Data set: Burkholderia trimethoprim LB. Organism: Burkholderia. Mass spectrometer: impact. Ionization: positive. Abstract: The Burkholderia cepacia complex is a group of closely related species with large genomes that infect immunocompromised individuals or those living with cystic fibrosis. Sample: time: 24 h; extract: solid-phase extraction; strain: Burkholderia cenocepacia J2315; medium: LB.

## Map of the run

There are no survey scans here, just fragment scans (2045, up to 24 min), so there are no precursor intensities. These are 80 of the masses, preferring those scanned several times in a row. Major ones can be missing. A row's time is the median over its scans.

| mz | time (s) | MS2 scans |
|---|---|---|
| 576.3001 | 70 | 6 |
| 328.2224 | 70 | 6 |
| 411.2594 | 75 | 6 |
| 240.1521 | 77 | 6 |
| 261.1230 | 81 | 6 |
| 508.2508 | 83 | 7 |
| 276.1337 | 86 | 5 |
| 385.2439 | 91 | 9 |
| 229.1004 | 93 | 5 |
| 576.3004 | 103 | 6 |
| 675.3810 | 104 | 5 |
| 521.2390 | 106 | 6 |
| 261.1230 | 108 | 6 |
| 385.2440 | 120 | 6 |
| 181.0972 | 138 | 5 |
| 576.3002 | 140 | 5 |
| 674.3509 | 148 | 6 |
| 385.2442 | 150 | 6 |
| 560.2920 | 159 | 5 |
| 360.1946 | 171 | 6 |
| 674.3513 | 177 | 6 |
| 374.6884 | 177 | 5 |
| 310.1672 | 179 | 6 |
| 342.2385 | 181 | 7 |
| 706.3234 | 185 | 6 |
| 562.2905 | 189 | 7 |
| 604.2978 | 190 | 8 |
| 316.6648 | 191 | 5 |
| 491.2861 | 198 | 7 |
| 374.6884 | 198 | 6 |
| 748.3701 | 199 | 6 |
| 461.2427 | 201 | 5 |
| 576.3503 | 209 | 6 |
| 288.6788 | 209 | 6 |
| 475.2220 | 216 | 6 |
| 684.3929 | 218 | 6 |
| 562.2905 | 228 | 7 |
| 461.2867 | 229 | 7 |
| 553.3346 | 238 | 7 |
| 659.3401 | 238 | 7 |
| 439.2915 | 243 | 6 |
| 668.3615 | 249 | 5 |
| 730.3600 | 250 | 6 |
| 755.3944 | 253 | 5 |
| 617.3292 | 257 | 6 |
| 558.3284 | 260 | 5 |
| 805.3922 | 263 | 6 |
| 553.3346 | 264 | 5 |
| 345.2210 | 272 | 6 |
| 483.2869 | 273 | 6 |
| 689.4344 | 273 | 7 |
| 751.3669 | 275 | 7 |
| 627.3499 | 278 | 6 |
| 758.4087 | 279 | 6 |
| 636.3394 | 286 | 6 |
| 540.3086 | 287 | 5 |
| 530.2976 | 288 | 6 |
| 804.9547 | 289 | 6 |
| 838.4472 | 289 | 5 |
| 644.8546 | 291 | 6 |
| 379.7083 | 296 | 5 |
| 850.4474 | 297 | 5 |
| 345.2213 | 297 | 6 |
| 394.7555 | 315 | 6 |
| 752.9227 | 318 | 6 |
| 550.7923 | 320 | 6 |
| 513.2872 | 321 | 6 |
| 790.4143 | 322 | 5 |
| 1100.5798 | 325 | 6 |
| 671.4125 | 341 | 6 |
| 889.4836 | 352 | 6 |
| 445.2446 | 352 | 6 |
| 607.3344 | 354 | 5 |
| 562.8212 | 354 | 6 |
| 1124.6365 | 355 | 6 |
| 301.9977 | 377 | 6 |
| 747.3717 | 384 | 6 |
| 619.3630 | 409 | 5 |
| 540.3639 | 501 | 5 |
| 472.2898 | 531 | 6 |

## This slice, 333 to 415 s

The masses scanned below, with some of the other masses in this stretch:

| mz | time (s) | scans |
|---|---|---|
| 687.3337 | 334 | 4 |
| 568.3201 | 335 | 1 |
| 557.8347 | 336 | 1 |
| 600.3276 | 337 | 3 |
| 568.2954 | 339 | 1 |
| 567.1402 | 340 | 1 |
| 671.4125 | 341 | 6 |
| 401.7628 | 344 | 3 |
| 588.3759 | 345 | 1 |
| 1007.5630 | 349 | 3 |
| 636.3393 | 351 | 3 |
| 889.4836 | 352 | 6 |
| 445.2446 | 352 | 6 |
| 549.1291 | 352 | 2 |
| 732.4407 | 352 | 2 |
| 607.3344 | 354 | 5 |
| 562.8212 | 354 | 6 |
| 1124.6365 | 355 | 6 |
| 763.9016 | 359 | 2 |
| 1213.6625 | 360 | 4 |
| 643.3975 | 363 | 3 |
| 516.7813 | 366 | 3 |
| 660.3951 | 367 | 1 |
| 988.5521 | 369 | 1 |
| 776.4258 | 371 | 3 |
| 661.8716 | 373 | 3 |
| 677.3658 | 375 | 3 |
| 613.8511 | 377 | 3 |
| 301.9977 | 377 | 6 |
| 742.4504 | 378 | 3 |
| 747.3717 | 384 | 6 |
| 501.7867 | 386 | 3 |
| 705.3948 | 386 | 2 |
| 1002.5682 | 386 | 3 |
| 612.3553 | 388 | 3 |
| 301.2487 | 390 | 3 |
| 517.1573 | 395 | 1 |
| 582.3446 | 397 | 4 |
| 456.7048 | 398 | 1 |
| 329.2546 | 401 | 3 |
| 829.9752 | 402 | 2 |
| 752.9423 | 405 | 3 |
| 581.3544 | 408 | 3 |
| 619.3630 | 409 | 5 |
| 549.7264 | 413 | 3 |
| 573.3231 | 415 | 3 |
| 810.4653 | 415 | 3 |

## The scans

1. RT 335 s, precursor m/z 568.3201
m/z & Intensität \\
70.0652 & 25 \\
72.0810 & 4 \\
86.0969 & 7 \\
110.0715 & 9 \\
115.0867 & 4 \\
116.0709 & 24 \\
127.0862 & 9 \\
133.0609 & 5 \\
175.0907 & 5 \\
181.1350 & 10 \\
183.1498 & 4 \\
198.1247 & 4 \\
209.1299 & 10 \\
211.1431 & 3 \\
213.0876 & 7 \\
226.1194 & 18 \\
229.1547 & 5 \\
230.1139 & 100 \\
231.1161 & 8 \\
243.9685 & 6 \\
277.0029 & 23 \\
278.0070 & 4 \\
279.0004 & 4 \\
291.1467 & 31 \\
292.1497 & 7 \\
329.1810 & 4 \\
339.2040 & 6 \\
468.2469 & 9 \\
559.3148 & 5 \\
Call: Fragments with one fitting formula: 116.0709 C5H10NO2+, 110.0715 C5H8N3+, 86.0969 C5H12N+, 70.0652 C4H8N+. Commonly read as 70.0652 (proline immonium), though other structures fit.

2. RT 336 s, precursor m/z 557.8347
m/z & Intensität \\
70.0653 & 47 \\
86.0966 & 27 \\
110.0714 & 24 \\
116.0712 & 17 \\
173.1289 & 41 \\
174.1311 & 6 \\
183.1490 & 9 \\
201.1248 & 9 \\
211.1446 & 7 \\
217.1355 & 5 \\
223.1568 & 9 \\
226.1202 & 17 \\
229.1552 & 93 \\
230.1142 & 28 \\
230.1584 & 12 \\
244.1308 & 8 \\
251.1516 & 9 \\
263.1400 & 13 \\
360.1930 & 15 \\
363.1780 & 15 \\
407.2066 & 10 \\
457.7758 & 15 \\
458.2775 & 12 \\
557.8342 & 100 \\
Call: Fragments with one fitting formula: 173.1289 C8H17N2O2+, 116.0712 C5H10NO2+, 110.0714 C5H8N3+, 86.0966 C5H12N+, 70.0653 C4H8N+. Commonly read as 110.0714 (histidine immonium), 86.0966 (leucine or isoleucine immonium), 70.0653 (proline immonium), though other structures fit.

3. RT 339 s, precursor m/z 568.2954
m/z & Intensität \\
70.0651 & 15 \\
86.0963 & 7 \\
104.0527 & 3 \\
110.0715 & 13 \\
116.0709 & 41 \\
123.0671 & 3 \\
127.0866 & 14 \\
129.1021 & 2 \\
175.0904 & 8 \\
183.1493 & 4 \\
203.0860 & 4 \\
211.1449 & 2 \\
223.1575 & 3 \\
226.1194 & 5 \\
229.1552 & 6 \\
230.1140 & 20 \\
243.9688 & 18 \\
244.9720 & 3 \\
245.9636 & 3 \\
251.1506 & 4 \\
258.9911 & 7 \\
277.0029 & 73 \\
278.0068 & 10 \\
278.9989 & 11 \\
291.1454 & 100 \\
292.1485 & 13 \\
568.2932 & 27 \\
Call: Fragments with one fitting formula: 127.0866 C6H11N2O+, 116.0709 C5H10NO2+, 110.0715 C5H8N3+, 86.0963 C5H12N+, 70.0651 C4H8N+.

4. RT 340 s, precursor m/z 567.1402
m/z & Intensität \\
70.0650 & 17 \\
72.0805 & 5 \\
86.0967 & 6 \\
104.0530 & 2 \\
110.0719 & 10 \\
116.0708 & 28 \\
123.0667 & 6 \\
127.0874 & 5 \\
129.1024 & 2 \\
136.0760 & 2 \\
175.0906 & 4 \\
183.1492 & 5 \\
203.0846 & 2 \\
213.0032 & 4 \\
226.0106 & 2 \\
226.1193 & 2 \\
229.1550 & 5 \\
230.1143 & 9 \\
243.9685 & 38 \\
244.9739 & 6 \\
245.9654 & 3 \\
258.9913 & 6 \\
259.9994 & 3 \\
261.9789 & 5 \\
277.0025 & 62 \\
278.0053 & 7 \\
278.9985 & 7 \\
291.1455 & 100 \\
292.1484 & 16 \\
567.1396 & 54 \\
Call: Fragments with one fitting formula: 123.0667 C5H7N4+, 116.0708 C5H10NO2+, 86.0967 C5H12N+, 70.0650 C4H8N+. Commonly read as 70.0650 (proline immonium), though other structures fit.

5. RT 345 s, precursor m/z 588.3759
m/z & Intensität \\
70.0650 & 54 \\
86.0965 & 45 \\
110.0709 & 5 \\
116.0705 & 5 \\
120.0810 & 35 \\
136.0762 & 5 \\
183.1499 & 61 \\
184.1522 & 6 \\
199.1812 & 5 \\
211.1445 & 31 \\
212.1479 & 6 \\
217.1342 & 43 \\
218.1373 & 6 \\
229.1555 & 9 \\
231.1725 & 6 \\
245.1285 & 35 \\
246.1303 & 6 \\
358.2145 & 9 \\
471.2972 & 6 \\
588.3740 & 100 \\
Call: Tentatively CCC(C)C(NC(=O)C1CCCN1C(=O)C(N)Cc1ccccc1)C(=O)NC(CC(C)C)C(=O)NC(C(=O)O)C(C)C or a related isomer (C31H49N5O6, [M+H]+). Likely class: Polypeptides.
Peak formulas, by exact mass: 70.0650 = C4H8N+ | 86.0965 = C5H12N+ | 110.0709 = C5H8N3+ | 116.0705 = C5H10NO2+ | 120.0810 = C8H10N+ | 136.0762 = C8H10NO+ | 199.1812 = C11H23N2O+ | 211.1445 = C11H19N2O2+ | 217.1342 = C13H17N2O+ | 229.1555 = C11H21N2O3+ | 245.1285 = C14H17N2O2+ | 358.2145 = C22H30O4+• | 471.2972 = C26H39N4O4+ | 588.3740 = C31H50N5O6+ (precursor)

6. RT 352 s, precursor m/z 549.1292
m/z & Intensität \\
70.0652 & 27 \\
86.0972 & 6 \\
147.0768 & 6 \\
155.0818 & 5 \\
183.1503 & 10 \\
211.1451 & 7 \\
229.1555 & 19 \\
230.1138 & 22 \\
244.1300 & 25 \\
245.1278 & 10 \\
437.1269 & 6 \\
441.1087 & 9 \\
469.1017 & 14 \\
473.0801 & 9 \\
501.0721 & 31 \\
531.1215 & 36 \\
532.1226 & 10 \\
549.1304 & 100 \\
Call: Fragments with one fitting formula: 155.0818 C7H11N2O2+, 147.0768 C5H11N2O3+, 70.0652 C4H8N+. Commonly read as 70.0652 (proline immonium), though other structures fit.

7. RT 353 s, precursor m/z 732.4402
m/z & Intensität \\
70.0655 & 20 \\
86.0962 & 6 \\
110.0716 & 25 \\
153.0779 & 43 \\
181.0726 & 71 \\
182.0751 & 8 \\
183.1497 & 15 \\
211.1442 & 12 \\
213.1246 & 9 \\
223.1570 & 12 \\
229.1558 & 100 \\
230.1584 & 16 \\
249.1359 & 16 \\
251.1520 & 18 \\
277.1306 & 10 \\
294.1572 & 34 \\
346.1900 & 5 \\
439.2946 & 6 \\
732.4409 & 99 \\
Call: Ion formula probably C35H58N9O8+.
Peak formulas, by exact mass: 70.0655 = C4H8N+ | 86.0962 = C5H12N+ | 110.0716 = C5H8N3+ | 153.0779 = C6H9N4O+ | 181.0726 = C7H9N4O2+ | 211.1442 = C11H19N2O2+ | 223.1570 = C13H21NO2+• | 249.1359 = C14H19NO3+• | 251.1520 = C14H21NO3+• | 732.4409 = C35H58N9O8+ (precursor)

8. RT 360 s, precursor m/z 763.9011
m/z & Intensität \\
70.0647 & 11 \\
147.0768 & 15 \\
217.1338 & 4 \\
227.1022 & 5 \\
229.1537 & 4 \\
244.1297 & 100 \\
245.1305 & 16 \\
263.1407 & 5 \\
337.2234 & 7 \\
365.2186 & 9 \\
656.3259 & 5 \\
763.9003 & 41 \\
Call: Fragments with one fitting formula: 147.0768 C5H11N2O3+, 70.0647 C4H8N+.

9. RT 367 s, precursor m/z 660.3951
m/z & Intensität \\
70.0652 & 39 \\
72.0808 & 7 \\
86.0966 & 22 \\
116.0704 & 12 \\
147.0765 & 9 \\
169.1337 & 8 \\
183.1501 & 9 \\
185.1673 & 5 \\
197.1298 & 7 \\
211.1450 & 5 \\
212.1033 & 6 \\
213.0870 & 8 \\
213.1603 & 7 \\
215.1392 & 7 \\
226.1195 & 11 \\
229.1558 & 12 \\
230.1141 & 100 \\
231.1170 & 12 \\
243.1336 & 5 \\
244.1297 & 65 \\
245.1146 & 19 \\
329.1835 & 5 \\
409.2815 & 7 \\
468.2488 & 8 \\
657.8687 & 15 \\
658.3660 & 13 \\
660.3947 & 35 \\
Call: Ion formula probably C33H58NO12+. This spectrum alone may not be enough to confirm it.
Peak formulas, by exact mass: 226.1195 = C12H18O4+• | 660.3947 = C33H58NO12+ (precursor)

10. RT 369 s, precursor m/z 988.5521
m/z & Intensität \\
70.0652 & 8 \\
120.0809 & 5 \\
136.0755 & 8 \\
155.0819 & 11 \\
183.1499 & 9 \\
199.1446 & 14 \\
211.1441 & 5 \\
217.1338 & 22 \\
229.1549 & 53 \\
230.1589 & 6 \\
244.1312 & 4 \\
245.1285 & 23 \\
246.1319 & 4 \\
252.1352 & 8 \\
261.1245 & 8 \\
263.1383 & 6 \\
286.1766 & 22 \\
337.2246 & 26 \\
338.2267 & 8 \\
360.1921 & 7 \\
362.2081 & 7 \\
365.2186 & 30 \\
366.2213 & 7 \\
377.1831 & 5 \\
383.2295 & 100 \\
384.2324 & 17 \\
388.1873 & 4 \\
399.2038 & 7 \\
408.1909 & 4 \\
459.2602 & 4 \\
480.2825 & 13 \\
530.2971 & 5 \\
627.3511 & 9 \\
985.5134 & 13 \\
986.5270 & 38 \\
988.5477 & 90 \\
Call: Fragments with one fitting formula: 155.0819 C7H11N2O2+, 136.0755 C8H10NO+, 70.0652 C4H8N+.

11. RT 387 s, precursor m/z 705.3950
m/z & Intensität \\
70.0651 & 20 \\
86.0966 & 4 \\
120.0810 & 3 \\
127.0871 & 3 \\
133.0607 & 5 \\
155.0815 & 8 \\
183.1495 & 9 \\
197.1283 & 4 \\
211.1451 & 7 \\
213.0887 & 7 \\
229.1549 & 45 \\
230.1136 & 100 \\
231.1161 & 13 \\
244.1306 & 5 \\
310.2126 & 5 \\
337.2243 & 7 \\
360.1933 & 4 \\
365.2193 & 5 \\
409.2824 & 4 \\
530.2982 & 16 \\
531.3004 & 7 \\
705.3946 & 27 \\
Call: Fragments with one fitting formula: 155.0815 C7H11N2O2+, 70.0651 C4H8N+. Commonly read as 70.0651 (proline immonium), though other structures fit.

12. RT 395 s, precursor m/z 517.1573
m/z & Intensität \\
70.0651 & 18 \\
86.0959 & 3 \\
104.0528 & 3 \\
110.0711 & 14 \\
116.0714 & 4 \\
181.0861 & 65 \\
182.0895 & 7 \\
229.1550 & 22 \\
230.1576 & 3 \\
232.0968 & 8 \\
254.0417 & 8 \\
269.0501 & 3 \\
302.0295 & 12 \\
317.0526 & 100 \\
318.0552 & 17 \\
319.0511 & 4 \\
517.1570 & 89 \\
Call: Ion formula probably C24H29N4O5S2+. This scan alone may not settle the call.
Peak formulas, by exact mass: 70.0651 = C4H8N+ | 110.0711 = C5H8N3+ | 181.0861 = C10H13O3+ | 229.1550 = C11H21N2O3+ | 232.0968 = C13H14NO3+ | 254.0417 = C10H12N3OS2+ | 302.0295 = C15H12NO2S2+ | 317.0526 = C14H13N4OS2+ | 517.1570 = C24H29N4O5S2+ (precursor)

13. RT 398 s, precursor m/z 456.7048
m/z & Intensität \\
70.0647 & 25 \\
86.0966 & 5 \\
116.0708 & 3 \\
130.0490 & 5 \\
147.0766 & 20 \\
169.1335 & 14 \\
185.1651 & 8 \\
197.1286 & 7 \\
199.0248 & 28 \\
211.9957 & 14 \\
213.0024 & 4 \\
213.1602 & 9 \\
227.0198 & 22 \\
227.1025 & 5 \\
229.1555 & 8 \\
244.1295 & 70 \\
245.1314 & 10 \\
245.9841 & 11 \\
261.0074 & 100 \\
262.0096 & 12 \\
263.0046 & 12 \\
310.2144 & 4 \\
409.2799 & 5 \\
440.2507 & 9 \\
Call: Fragments with one fitting formula: 169.1335 C9H17N2O+, 147.0766 C5H11N2O3+, 70.0647 C4H8N+. Commonly read as 70.0647 (proline immonium), though other structures fit.

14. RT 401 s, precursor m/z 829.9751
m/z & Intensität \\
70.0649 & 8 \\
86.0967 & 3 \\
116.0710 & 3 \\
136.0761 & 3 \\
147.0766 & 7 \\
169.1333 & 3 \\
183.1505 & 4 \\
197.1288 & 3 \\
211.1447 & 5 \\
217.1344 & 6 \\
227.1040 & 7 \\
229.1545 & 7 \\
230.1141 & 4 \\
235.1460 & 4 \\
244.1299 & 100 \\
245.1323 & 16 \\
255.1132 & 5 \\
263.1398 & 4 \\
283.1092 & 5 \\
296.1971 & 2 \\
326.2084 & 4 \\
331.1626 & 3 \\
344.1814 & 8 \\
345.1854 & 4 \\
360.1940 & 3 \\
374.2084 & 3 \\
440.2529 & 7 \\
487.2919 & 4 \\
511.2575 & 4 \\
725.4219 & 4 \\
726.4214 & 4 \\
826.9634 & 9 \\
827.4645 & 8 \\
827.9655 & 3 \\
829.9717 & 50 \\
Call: Fragments with one fitting formula: 147.0766 C5H11N2O3+, 70.0649 C4H8N+.

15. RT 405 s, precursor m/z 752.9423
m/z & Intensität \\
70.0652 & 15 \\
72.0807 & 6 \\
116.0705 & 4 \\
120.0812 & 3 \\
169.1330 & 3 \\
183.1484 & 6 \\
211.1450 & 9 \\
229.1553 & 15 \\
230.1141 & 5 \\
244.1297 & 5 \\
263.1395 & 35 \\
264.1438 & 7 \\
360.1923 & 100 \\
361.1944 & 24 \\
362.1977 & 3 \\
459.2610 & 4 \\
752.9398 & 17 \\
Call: Fragments with one fitting formula: 72.0807 C4H10N+, 70.0652 C4H8N+.

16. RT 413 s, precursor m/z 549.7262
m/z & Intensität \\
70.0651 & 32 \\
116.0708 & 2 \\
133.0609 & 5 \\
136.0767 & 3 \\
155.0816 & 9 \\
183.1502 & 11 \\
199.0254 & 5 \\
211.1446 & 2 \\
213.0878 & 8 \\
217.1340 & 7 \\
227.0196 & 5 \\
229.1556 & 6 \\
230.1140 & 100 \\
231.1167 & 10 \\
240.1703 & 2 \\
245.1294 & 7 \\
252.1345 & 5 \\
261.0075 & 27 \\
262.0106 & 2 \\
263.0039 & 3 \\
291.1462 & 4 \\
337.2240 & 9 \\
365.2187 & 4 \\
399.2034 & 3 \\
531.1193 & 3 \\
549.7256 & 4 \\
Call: Fragments with one fitting formula: 155.0816 C7H11N2O2+, 70.0651 C4H8N+. Commonly read as 70.0651 (proline immonium), though other structures fit.

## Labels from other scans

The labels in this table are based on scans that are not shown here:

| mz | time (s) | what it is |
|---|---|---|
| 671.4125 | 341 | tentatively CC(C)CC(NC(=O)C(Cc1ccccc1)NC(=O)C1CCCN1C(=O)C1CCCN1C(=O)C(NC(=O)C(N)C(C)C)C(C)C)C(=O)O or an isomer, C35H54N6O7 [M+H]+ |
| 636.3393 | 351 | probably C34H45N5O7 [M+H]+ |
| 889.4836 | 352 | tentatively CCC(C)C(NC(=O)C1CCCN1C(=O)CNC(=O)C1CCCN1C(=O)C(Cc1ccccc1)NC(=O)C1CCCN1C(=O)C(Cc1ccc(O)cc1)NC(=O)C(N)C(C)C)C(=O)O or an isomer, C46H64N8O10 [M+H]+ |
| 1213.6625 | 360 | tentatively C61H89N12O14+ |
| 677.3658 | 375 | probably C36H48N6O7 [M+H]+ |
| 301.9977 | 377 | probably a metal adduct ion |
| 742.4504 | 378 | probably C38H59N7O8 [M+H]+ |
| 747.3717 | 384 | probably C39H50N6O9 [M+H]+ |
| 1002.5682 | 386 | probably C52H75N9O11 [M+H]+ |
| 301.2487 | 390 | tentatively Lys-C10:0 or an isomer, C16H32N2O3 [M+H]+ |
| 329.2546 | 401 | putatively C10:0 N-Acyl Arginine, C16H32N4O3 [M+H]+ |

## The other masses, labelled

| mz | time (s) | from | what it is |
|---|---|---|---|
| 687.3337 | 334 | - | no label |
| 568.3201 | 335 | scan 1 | no label |
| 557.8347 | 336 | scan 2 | no label |
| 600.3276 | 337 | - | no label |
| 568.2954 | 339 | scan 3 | no label |
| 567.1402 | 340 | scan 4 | no label |
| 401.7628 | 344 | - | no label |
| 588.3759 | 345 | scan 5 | tentatively CCC(C)C(NC(=O)C1CCCN1C(=O)C(N)Cc1ccccc1)C(=O)NC(CC(C)C)C(=O)NC(C(=O)O)C(C)C or an isomer, C31H49N5O6 [M+H]+ |
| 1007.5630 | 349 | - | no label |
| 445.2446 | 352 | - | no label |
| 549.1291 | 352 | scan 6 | no label |
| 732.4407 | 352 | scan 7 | tentatively C35H58N9O8+ |
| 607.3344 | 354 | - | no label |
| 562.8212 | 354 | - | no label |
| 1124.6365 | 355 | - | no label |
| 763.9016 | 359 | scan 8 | no label |
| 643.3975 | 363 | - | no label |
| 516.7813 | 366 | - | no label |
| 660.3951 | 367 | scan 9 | tentatively C33H58NO12+ |
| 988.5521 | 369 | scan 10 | no label |
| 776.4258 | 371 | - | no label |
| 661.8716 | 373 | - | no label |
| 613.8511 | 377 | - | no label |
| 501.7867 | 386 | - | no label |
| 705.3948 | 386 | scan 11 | no label |
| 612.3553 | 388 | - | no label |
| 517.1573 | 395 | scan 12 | tentatively C24H29N4O5S2+ |
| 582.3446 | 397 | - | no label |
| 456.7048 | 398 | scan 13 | no label |
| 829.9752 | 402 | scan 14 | no label |
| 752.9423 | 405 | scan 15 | no label |
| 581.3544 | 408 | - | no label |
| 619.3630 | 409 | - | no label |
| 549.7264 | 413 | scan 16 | no label |
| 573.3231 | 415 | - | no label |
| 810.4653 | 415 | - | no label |